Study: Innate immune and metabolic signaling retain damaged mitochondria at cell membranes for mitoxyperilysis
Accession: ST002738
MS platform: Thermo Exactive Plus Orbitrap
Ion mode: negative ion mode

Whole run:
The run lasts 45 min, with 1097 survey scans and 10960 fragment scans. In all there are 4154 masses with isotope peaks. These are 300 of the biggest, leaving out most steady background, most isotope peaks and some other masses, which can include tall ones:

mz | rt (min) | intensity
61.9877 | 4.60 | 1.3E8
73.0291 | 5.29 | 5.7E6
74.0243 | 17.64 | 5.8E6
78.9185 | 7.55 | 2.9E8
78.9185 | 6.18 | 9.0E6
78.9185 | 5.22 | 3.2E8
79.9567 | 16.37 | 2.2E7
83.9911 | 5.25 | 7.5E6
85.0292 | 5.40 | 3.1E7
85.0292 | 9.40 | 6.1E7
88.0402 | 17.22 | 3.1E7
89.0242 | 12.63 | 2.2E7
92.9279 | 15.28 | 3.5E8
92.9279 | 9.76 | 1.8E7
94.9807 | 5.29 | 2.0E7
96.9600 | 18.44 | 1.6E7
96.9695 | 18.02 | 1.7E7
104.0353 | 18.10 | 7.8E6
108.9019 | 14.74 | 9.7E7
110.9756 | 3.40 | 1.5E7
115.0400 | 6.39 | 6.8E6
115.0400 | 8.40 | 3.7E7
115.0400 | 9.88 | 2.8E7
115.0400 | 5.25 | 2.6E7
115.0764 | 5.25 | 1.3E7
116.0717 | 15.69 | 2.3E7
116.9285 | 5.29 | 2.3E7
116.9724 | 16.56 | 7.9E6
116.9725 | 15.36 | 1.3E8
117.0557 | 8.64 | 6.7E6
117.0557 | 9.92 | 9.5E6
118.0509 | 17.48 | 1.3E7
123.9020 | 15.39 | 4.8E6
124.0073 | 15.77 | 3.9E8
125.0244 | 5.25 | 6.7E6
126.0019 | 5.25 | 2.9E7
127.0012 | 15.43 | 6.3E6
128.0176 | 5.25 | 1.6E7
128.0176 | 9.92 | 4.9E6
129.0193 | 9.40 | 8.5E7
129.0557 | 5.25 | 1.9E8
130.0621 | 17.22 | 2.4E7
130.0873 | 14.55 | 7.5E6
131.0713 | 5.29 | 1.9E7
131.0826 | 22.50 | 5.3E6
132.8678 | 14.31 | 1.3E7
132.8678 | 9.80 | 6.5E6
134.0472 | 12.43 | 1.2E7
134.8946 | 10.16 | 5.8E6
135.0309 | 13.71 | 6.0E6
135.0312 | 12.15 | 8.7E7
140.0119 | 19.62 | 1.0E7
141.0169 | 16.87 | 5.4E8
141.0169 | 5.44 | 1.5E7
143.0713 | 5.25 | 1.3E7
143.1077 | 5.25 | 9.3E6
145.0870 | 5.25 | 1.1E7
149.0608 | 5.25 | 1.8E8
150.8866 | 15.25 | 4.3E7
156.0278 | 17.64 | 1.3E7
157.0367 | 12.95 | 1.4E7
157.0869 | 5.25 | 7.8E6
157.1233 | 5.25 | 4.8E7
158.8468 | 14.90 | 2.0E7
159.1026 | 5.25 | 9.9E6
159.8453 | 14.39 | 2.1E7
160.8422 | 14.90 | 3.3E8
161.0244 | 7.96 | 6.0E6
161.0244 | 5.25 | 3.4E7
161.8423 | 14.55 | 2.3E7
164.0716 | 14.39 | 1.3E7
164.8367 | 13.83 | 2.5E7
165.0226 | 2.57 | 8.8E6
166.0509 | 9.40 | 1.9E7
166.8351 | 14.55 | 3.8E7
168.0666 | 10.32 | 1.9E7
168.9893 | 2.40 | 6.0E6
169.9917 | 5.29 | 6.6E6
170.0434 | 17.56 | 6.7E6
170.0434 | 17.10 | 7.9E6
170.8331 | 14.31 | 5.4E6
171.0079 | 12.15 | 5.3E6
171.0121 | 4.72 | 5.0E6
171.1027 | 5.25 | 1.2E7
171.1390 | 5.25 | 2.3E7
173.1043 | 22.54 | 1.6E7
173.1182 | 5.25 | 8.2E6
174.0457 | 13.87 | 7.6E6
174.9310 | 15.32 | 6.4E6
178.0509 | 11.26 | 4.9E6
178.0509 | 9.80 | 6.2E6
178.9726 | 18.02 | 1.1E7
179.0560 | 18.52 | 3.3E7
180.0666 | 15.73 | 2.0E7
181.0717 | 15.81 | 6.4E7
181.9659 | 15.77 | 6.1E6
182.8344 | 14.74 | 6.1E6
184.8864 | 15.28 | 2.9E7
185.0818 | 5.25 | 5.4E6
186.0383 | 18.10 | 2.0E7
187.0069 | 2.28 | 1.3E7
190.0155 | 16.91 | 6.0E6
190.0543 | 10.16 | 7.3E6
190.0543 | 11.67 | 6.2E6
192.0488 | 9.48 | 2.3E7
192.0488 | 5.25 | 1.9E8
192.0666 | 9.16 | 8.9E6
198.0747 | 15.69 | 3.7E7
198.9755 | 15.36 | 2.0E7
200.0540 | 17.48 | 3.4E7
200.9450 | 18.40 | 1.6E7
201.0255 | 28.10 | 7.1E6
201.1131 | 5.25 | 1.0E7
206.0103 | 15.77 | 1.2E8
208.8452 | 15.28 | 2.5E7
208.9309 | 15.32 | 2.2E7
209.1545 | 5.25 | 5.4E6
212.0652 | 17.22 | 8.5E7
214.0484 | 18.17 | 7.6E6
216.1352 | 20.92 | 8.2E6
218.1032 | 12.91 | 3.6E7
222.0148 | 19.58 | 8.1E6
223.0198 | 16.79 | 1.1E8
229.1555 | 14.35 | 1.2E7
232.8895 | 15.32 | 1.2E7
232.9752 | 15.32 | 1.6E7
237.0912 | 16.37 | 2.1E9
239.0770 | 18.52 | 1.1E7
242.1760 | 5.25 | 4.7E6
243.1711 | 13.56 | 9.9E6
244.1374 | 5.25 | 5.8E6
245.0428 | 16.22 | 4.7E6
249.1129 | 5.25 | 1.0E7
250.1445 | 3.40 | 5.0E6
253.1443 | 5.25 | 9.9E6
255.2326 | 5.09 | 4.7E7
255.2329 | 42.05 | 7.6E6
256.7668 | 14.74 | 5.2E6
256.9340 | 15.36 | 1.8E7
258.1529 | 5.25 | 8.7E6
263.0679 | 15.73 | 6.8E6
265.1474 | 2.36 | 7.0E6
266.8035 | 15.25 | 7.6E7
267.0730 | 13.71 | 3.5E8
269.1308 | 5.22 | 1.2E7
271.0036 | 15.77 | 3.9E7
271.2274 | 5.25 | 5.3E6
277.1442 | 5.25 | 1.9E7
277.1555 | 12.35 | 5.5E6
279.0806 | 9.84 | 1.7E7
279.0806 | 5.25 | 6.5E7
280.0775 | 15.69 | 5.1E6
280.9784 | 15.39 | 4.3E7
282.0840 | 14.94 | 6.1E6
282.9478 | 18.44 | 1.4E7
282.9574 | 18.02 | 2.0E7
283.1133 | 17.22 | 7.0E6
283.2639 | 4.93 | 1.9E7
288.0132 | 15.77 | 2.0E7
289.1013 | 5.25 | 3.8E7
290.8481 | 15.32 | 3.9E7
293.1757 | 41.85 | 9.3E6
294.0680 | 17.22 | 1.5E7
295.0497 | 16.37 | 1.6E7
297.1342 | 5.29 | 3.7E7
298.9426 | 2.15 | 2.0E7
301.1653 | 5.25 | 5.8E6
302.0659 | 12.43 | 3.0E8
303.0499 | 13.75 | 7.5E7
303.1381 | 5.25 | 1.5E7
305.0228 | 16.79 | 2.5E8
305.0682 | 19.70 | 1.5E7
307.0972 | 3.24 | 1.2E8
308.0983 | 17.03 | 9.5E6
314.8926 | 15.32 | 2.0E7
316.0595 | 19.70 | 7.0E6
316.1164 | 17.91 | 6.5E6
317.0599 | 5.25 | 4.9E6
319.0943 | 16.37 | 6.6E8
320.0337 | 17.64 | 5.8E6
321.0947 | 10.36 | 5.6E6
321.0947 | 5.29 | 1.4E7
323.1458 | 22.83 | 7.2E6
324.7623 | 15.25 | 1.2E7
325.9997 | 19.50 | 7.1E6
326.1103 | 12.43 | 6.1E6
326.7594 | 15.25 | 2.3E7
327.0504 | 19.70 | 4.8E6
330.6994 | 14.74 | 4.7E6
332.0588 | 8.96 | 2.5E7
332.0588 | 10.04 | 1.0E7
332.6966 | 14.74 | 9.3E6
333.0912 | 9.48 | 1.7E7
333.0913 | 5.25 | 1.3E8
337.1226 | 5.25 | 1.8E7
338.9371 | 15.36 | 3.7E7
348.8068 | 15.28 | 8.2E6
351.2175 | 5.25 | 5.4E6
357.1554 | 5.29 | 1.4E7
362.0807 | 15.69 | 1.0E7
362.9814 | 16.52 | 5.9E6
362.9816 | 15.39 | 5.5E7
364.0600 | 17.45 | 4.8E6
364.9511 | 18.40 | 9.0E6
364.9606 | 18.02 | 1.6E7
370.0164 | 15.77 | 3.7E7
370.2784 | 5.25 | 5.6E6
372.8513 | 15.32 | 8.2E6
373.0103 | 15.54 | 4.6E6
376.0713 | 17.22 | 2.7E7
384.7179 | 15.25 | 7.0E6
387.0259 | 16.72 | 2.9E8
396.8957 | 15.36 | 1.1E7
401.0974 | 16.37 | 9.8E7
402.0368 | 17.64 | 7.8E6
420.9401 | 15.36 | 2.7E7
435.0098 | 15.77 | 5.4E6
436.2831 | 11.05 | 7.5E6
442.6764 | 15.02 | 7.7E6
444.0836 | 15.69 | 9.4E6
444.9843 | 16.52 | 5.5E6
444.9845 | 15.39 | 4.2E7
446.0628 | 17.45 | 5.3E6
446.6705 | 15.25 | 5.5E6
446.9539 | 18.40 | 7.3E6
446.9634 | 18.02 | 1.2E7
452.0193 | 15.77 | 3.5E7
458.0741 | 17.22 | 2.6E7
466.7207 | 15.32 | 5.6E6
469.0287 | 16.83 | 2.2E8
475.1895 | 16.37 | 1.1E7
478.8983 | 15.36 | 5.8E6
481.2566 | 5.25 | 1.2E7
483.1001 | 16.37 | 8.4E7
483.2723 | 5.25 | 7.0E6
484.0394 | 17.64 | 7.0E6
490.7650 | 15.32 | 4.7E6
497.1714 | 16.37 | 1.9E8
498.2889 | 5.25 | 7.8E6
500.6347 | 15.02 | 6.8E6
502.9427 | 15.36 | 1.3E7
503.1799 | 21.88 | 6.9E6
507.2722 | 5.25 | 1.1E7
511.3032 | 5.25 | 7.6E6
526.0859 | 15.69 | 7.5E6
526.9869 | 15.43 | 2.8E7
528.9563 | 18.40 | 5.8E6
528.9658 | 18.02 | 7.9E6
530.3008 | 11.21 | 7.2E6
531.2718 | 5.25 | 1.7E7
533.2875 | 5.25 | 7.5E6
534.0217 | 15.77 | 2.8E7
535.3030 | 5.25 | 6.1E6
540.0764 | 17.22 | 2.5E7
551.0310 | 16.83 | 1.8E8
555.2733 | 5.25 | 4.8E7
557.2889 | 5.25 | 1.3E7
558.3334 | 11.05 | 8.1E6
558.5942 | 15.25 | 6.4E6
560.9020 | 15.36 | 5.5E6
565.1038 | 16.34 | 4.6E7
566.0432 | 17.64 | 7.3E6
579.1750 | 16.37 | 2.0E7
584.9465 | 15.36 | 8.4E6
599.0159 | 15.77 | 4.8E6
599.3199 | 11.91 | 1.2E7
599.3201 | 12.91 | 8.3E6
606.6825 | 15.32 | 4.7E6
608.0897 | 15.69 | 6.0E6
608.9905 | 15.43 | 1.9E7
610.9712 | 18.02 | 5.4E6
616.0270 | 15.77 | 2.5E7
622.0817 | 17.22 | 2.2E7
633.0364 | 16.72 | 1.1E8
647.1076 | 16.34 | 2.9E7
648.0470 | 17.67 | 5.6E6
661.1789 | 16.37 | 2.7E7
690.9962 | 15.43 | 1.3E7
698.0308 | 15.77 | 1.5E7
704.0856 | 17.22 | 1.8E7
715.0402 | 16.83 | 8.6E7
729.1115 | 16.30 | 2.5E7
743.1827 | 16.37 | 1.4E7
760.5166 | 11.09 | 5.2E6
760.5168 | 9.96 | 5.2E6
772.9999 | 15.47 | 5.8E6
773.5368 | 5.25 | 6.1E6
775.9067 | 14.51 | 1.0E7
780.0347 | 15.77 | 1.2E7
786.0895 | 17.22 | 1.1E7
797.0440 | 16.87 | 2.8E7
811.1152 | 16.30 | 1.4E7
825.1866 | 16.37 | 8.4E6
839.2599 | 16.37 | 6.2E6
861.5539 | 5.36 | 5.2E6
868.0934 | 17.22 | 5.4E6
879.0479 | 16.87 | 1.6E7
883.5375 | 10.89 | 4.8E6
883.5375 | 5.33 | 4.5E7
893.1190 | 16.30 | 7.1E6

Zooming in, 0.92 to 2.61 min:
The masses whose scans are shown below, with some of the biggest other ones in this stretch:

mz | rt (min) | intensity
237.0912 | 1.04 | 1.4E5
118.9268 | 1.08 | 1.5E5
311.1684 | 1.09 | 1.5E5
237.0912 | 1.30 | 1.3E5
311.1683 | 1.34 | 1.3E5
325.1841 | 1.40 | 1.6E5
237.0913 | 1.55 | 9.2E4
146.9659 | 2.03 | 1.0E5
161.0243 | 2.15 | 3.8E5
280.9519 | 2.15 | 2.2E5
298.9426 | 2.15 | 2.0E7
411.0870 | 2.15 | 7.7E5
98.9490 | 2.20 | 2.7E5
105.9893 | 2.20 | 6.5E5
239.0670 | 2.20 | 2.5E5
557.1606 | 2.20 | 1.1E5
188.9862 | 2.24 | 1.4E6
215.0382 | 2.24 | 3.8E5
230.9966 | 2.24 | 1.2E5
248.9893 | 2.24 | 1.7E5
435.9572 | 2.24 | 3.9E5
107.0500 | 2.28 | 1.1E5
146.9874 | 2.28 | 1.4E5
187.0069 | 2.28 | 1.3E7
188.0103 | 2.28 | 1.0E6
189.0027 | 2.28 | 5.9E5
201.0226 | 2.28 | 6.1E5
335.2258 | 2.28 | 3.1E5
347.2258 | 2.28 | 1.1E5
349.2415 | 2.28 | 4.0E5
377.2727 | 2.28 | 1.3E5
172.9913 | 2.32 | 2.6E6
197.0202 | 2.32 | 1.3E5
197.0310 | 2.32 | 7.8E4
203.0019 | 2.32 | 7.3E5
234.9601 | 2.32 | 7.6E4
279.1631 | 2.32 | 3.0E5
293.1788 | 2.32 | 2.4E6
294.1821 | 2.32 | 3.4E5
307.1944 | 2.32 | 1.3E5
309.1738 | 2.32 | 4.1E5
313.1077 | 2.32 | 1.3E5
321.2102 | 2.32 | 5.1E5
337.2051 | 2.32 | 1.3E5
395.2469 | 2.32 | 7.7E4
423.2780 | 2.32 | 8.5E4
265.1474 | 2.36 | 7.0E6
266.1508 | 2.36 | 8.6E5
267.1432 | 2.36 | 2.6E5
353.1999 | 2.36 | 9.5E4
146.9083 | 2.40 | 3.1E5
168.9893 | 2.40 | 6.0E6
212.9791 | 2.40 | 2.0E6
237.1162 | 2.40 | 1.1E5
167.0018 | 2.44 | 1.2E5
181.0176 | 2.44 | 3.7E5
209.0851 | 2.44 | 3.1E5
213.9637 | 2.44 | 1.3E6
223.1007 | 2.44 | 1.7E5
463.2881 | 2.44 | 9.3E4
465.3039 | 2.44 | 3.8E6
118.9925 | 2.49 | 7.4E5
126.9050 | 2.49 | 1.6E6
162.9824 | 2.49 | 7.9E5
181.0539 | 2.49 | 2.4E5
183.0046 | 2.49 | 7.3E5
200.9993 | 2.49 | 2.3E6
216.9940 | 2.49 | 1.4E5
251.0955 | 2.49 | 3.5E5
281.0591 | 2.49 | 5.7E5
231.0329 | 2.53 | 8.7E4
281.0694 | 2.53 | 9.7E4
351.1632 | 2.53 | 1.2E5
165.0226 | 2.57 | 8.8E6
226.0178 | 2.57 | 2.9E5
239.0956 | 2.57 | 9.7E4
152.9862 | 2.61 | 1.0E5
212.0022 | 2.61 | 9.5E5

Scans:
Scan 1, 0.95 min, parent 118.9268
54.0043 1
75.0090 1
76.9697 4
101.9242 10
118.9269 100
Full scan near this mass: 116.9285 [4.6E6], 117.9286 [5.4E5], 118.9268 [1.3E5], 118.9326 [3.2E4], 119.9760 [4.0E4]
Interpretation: Reads as inorganic or metal-containing ion.

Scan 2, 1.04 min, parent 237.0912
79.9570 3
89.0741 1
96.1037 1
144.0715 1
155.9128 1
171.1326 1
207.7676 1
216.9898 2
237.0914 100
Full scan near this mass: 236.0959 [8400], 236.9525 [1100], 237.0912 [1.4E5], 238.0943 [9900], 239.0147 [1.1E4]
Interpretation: Ion formula probably C8H17N2O4S-.

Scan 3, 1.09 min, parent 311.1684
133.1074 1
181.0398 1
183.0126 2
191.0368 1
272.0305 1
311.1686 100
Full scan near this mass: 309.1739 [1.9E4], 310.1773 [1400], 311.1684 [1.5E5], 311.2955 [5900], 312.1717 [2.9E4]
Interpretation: Ion formula probably C17H27O3S-.

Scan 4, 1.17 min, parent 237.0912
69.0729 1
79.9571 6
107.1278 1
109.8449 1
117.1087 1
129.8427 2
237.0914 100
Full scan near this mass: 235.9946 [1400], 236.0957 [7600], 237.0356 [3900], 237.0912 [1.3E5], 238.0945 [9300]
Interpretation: Ion C8H17N2O4S-, likely [M-H]- of C8H18N2O4S; structure open.

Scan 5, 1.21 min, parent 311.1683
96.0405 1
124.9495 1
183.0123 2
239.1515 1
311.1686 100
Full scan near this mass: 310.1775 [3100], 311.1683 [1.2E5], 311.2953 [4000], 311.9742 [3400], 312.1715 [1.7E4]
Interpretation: Ion formula probably C17H27O3S-.

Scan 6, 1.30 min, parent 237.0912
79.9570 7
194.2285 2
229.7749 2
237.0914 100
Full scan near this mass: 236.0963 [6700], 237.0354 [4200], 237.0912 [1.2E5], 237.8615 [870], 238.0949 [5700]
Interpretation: Tentatively 4-(2-Hydroxyethyl)-1-piperazineethanesulfonic acid, O=S(=O)(O)CCN1CCN(CCO)CC1 or a related isomer (C8H18N2O4S, [M-H]-).
Candidates for C8H18N2O4S [M-H]-, with the chance of each:
4-(2-Hydroxyethyl)-1-piperazineethanesulfonic acid, O=S(=O)(O)CCN1CCN(CCO)CC1 0.41
Valiltramiprosate, CC(C)C(N)C(=O)NCCCS(=O)(=O)O 0.07
other 0.52

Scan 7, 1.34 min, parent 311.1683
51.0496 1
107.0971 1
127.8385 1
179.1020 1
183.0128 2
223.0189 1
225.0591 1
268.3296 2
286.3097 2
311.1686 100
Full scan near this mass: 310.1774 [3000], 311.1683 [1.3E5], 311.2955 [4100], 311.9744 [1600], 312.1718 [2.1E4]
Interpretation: Ion formula probably C17H27O3S-.

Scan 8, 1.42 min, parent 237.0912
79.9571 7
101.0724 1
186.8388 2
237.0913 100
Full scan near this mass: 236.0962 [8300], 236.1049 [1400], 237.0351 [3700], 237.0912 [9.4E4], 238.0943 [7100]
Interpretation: Tentatively 4-(2-Hydroxyethyl)-1-piperazineethanesulfonic acid, O=S(=O)(O)CCN1CCN(CCO)CC1 or a related isomer (C8H18N2O4S, [M-H]-).
Annotated peaks:
101.0724 C4H9N2O-
237.0913 C8H17N2O4S- precursor
Candidates for C8H18N2O4S [M-H]-, with the chance of each:
4-(2-Hydroxyethyl)-1-piperazineethanesulfonic acid, O=S(=O)(O)CCN1CCN(CCO)CC1 0.47
Valiltramiprosate, CC(C)C(N)C(=O)NCCCS(=O)(=O)O 0.07
other 0.46

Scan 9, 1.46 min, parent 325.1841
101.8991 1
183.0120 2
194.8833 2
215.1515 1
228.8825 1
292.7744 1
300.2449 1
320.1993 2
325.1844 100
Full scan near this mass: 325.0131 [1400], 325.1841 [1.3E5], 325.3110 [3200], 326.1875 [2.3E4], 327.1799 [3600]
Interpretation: Ion formula probably C18H29O3S-.

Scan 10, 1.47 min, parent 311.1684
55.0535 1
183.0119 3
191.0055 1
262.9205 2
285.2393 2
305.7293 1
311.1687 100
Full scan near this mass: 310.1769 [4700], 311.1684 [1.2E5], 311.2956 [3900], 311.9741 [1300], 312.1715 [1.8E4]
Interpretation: Likely C11-LAS, CCCCCCC(CCCC)c1ccc(S(=O)(=O)O)cc1 or a close isomer (C17H28O3S, [M-H]-).

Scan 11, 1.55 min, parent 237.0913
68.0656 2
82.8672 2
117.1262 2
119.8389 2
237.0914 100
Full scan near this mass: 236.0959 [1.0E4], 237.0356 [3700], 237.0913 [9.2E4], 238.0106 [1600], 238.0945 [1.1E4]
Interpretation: Ion formula probably C8H17N2O4S-. A better scan would help confirm this.

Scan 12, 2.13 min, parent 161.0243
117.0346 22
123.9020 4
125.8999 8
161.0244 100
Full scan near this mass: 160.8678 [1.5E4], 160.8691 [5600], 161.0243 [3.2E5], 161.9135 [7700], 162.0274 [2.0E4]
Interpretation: Ion C9H5O3-, likely [M-H]- of C9H6O3; structure open.
Annotated peaks:
117.0346 C8H5O- loss of CO2
161.0244 C9H5O3- precursor
Candidates for C9H6O3 [M-H]-, with the chance of each:
4-Hydroxycoumarin, O=c1cc(O)c2ccccc2o1 0.39
other 0.61

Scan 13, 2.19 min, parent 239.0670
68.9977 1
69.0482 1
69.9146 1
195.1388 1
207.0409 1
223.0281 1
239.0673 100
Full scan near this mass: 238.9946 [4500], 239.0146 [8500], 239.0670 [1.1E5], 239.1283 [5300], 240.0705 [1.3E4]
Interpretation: Ion formula probably C10H11N2O5-.

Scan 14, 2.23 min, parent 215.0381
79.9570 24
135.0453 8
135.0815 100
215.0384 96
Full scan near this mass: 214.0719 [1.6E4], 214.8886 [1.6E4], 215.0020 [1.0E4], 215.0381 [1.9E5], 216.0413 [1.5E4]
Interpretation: Ion C9H11O4S-, likely [M-H]- of C9H12O4S; structure open. Class: Organic sulfuric acids and derivatives.
Annotated peaks:
135.0453 C8H7O2- loss of CH4O2S
135.0815 C9H11O- loss of SO3
215.0384 C9H11O4S- precursor
Candidates for C9H12O4S [M-H]-, with the chance of each:
4-isopropylphenyl sulfate, CC(C)c1ccc(OS(=O)(=O)O)cc1 0.13
CC(C)c1cccc(OS(=O)(=O)O)c1 (in silico) 0.07
other 0.80

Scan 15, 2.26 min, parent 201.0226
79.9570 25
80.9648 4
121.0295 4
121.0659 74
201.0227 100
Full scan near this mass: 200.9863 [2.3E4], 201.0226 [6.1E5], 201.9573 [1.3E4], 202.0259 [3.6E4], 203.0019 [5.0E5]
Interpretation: Ion C8H9O4S-, likely [M-H]- of C8H10O4S; structure open.
Annotated peaks:
80.9648 HO3S-
121.0295 C7H5O2- loss of CH4O2S
121.0659 C8H9O- loss of SO3
201.0227 C8H9O4S- precursor
Candidates for C8H10O4S [M-H]-, with the chance of each:
4-ethylphenyl hydrogen sulfate, CCc1ccc(OS(=O)(=O)O)cc1 0.20
3-ethylphenyl sulfate, CCc1cccc(OS(=O)(=O)O)c1 0.05
2,5-dimethylphenyl hydrogen sulfate, Cc1ccc(C)c(OS(=O)(=O)O)c1 0.03
other 0.72

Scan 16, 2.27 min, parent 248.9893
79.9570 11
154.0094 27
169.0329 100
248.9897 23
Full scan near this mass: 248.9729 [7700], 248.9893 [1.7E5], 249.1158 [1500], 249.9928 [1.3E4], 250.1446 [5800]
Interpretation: Ion C8H9O5S2-, likely [M-H]- of C8H10O5S2; structure open. Class: Organic sulfuric acids and derivatives.
Annotated peaks:
154.0094 C7H6O2S-•
169.0329 C8H9O2S- loss of SO3
248.9897 C8H9O5S2- precursor

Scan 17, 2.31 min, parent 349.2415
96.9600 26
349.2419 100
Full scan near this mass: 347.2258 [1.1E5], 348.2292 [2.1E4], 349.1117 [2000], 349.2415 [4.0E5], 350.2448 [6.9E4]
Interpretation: Ion C18H37O4S-, likely [M-H]- of C18H38O4S; structure open.
Annotated peaks:
96.9600 HO4S-
349.2419 C18H37O4S- precursor

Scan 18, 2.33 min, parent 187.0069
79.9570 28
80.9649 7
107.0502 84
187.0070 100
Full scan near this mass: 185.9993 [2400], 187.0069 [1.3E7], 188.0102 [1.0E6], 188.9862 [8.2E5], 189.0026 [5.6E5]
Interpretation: Likely p-Cresol sulfate, Cc1ccc(OS(=O)(=O)O)cc1 (C7H8O4S, [M-H]-).
Annotated peaks:
80.9649 HO3S-
107.0502 C7H7O- (*Oc1ccc(C)cc1)
187.0070 C7H7O4S- precursor
Candidates for C7H8O4S [M-H]-, with the chance of each:
p-Cresol sulfate, Cc1ccc(OS(=O)(=O)O)cc1 0.74
o-cresol sulfate, Cc1ccccc1OS(=O)(=O)O 0.05
other 0.21

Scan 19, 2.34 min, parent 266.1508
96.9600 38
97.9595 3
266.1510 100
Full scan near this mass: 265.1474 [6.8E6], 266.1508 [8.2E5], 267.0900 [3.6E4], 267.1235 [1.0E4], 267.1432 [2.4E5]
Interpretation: Ion C12H25O4S-, likely [M-H]- of C12H26O4S; structure open. What was isolated is the M+1 isotope of that ion.

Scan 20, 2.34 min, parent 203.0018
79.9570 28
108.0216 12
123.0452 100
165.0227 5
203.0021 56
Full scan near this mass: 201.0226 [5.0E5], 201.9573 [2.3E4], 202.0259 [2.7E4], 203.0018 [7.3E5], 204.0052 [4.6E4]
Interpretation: Ion C7H7O5S-, likely [M-H]- of C7H8O5S; structure open. Class: Organic sulfuric acids and derivatives.
Annotated peaks:
108.0216 C6H4O2-•
123.0452 C7H7O2- loss of SO3
203.0021 C7H7O5S- precursor
Candidates for C7H8O5S [M-H]-, with the chance of each:
2-Methoxyphenol sulfate, COc1ccccc1OS(=O)(=O)O 0.26
3-Methoxyphenol sulfate, COc1cccc(OS(=O)(=O)O)c1 0.07
other 0.67

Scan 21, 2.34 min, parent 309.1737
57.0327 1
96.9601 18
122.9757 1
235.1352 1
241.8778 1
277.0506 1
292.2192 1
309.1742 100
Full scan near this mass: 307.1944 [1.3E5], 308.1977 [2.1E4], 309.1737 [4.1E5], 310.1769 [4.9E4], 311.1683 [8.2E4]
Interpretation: Likely C12-ae1s (tentative), CCCCCCCCCCCCOCCOS(=O)(=O)O or a close isomer (C14H30O5S, [M-H]-). A better scan would help confirm this.
Annotated peaks:
96.9601 HO4S-
122.9757 C2H3O4S-
309.1742 C14H29O5S- precursor

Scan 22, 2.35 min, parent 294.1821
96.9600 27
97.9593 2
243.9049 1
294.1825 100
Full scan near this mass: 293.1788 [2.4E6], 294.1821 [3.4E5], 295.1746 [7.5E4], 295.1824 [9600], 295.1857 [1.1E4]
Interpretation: Ion C14H29O4S-, likely [M-H]- of C14H30O4S; structure open. What was isolated is the M+1 isotope of that ion.

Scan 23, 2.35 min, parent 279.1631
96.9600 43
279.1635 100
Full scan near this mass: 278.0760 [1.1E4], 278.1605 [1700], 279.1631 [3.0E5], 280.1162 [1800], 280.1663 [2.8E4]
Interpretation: Ion formula probably C13H27O4S-.
Annotated peaks:
96.9600 HO4S-
279.1635 C13H27O4S- precursor
Candidates for C13H28O4S [M-H]-, with the chance of each:
tridecyl hydrogen sulfate, CCCCCCCCCCCCCOS(=O)(=O)O 0.17
10-methyldodecyl hydrogen sulfate, CCC(C)CCCCCCCCCOS(=O)(=O)O 0.04
2,9-dimethylundecyl hydrogen sulfate, CCC(C)CCCCCCC(C)COS(=O)(=O)O 0.03
other 0.76

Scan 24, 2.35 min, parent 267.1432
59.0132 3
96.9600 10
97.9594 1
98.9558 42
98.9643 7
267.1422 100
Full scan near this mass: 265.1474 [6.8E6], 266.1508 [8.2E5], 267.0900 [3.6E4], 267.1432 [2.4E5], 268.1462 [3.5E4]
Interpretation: Reads as inorganic or metal-containing ion.

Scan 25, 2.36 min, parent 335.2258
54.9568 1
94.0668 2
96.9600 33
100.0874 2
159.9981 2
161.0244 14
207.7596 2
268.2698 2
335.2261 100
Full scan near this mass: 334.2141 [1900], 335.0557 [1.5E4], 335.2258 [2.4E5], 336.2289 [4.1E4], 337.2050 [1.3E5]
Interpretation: Candidate ion formulas, none certain: C17H35O4S-, score 0.76. The first would be C17H36O4S as [M-H]-.

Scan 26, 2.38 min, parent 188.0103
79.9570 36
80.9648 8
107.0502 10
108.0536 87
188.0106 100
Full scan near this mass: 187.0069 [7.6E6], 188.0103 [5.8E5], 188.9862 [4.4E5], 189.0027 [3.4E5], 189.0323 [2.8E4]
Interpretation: The ion is C7H7O4S-. What was isolated is the M+1 isotope of that ion.

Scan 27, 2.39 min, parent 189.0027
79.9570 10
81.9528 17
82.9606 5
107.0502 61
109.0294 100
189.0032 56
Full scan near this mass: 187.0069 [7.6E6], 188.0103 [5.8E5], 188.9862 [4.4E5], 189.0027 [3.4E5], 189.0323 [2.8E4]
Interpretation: Unassigned. The spectrum may be mixed.

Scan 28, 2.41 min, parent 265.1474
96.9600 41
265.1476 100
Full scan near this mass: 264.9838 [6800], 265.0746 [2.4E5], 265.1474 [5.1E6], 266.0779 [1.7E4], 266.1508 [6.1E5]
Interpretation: Ion C12H25O4S-, likely [M-H]- of C12H26O4S; structure open.
Annotated peaks:
96.9600 HO4S-
265.1476 C12H25O4S- precursor

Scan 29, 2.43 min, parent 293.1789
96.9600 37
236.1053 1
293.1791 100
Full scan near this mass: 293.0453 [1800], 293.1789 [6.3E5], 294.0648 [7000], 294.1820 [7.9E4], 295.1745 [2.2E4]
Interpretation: Tentatively Myristyl sulfate, CCCCCCCCCCCCCCOS(=O)(=O)O or a related isomer (C14H30O4S, [M-H]-).
Annotated peaks:
96.9600 HO4S-
293.1791 C14H29O4S- precursor

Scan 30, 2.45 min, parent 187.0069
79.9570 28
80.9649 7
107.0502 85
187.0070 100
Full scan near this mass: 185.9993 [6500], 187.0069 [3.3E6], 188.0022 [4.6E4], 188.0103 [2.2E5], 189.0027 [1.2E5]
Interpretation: Likely p-Cresol sulfate, Cc1ccc(OS(=O)(=O)O)cc1 (C7H8O4S, [M-H]-).
Annotated peaks:
80.9649 HO3S-
107.0502 C7H7O- (*Oc1ccc(C)cc1)
187.0070 C7H7O4S- precursor
Candidates for C7H8O4S [M-H]-, with the chance of each:
p-Cresol sulfate, Cc1ccc(OS(=O)(=O)O)cc1 0.74
o-cresol sulfate, Cc1ccccc1OS(=O)(=O)O 0.05
other 0.21

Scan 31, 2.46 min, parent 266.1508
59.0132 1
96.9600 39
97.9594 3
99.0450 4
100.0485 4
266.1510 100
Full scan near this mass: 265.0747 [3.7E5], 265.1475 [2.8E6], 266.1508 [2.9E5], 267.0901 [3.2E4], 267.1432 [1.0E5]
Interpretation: Ion C12H25O4S-, likely [M-H]- of C12H26O4S; structure open. Class: Organic sulfuric acids and derivatives. What was isolated is the M+1 isotope of that ion.

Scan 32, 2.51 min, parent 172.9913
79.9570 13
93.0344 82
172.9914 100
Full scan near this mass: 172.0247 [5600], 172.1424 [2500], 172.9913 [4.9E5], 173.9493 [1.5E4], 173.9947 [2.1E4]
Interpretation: Tentatively Phenylsulfate, O=S(=O)(O)Oc1ccccc1 (C6H6O4S, [M-H]-).
Annotated peaks:
93.0344 C6H5O- loss of SO3
172.9914 C6H5O4S- precursor
Candidates for C6H6O4S [M-H]-, with the chance of each:
Phenylsulfate, O=S(=O)(O)Oc1ccccc1 0.56
O-phenolsulfonic acid, O=S(=O)(O)c1ccccc1O 0.14
m-Phenolsulfonic acid, O=S(=O)(O)c1cccc(O)c1 0.05
other 0.25

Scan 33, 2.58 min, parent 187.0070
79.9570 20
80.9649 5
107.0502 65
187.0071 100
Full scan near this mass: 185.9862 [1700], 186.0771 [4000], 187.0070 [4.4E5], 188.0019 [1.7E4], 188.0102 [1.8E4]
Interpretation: Likely p-Cresol sulfate, Cc1ccc(OS(=O)(=O)O)cc1 (C7H8O4S, [M-H]-). Class: Organic sulfuric acids and derivatives.
Annotated peaks:
80.9649 HO3S-
107.0502 C7H7O- (*Oc1ccc(C)cc1)
187.0071 C7H7O4S- precursor
Candidates for C7H8O4S [M-H]-, with the chance of each:
p-Cresol sulfate, Cc1ccc(OS(=O)(=O)O)cc1 0.74
o-cresol sulfate, Cc1ccccc1OS(=O)(=O)O 0.05
other 0.21

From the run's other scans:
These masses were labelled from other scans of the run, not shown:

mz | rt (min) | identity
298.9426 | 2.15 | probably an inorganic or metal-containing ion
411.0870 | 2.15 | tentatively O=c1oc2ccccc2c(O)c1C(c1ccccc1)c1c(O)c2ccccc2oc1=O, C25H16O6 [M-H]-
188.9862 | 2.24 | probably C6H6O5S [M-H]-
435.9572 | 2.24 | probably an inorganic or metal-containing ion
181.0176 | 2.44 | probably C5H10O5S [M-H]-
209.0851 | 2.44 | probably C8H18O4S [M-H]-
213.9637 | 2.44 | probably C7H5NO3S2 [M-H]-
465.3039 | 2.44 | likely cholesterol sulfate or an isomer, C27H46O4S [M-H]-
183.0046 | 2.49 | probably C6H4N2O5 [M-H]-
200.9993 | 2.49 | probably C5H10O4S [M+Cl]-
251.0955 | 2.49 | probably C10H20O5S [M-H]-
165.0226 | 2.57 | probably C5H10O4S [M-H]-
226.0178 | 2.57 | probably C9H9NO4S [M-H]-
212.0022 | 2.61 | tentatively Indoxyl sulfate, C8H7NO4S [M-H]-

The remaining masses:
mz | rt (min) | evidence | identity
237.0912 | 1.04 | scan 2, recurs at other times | tentatively C8H17N2O4S- (perhaps background, or a peak's tail)
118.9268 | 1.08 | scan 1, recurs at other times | probably an inorganic or metal-containing ion (perhaps background, or a peak's tail)
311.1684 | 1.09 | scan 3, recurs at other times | tentatively C17H27O3S- (perhaps background, or a peak's tail)
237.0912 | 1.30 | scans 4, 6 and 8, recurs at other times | tentatively 4-(2-Hydroxyethyl)-1-piperazineethanesulfonic acid or an isomer, C8H18N2O4S [M-H]-, usually a lab contaminant (perhaps background, or a peak's tail)
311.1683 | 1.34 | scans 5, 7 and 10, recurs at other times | likely C11-LAS or an isomer, C17H28O3S [M-H]-, usually a lab contaminant (perhaps background, or a peak's tail)
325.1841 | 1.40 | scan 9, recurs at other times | tentatively C18H29O3S- (perhaps background, or a peak's tail)
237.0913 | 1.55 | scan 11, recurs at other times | tentatively C8H17N2O4S- (perhaps background, or a peak's tail)
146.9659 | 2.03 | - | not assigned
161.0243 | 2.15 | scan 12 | probably C9H6O3 [M-H]-
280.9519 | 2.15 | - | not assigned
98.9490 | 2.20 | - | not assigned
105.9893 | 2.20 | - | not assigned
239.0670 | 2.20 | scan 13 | tentatively C10H11N2O5-
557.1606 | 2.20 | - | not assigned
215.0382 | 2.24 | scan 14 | probably C9H12O4S [M-H]-
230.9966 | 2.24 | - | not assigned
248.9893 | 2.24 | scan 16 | probably C8H10O5S2 [M-H]-
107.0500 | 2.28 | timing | probably an in-source fragment of the molecule that gives 187.0069 (likely p-Cresol sulfate)
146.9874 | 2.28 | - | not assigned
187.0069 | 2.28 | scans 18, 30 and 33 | likely p-Cresol sulfate, C7H8O4S [M-H]-
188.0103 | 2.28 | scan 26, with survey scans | probably an isotope peak of 187.0069
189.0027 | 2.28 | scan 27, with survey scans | probably an isotope peak of 187.0069
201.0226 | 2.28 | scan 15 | probably C8H10O4S [M-H]-
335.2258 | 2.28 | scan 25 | not assigned
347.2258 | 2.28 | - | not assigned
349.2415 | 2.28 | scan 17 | probably C18H38O4S [M-H]-
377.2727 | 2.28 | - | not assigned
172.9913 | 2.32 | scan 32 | tentatively Phenylsulfate, C6H6O4S [M-H]-
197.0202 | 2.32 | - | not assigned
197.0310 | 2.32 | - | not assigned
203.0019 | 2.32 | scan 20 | probably C7H8O5S [M-H]-
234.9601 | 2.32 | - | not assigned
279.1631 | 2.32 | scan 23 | tentatively C13H27O4S-
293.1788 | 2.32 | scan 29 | tentatively Myristyl sulfate or an isomer, C14H30O4S [M-H]-, usually a lab contaminant
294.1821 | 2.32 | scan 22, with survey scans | probably an isotope peak of 293.1788
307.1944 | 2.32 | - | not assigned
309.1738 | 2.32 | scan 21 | likely C12-ae1s (tentative) or an isomer, C14H30O5S [M-H]-, usually a lab contaminant
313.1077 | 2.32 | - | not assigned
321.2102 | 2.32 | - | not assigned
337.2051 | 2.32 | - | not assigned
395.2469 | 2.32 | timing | probably [M+HCOO]- of the molecule that gives 349.2415 (C18H38O4S)
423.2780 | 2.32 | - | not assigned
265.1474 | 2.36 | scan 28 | probably C12H26O4S [M-H]-
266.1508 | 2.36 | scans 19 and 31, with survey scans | probably an isotope peak of 265.1474
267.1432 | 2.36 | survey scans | probably an isotope peak of 265.1474
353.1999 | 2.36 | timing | probably [M+CH3COO]- of the molecule that gives 293.1788 (tentatively Myristyl sulfate or an isomer), usually a lab contaminant
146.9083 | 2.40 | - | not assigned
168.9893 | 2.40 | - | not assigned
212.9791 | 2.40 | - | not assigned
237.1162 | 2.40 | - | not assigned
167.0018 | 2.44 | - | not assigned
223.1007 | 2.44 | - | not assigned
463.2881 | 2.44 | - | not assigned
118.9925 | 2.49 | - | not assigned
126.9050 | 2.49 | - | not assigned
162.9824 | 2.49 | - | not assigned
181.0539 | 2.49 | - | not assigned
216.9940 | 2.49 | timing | probably [M+Cl]- of the molecule that gives 181.0176 (C5H10O5S)
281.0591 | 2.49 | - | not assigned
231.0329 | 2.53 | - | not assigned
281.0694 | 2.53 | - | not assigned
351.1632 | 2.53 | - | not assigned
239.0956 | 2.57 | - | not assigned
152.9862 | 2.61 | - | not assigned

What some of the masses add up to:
- At 2.28 min, 2 masses probably come from one molecule, likely p-Cresol sulfate (C7H8O4S): 187.0069 [M-H]- and 107.0500 fragment.
- At 2.28 min, 2 masses probably come from one molecule, C18H38O4S: 349.2415 [M-H]- and 395.2469 [M+HCOO]-.
- At 2.32 min, 2 masses probably come from one molecule, tentatively Myristyl sulfate or an isomer (C14H30O4S), usually a lab contaminant: 293.1788 [M-H]- and 353.1999 [M+CH3COO]-.
- At 2.44 min, 2 masses probably come from one molecule, C5H10O5S: 181.0176 [M-H]- and 216.9940 [M+Cl]-.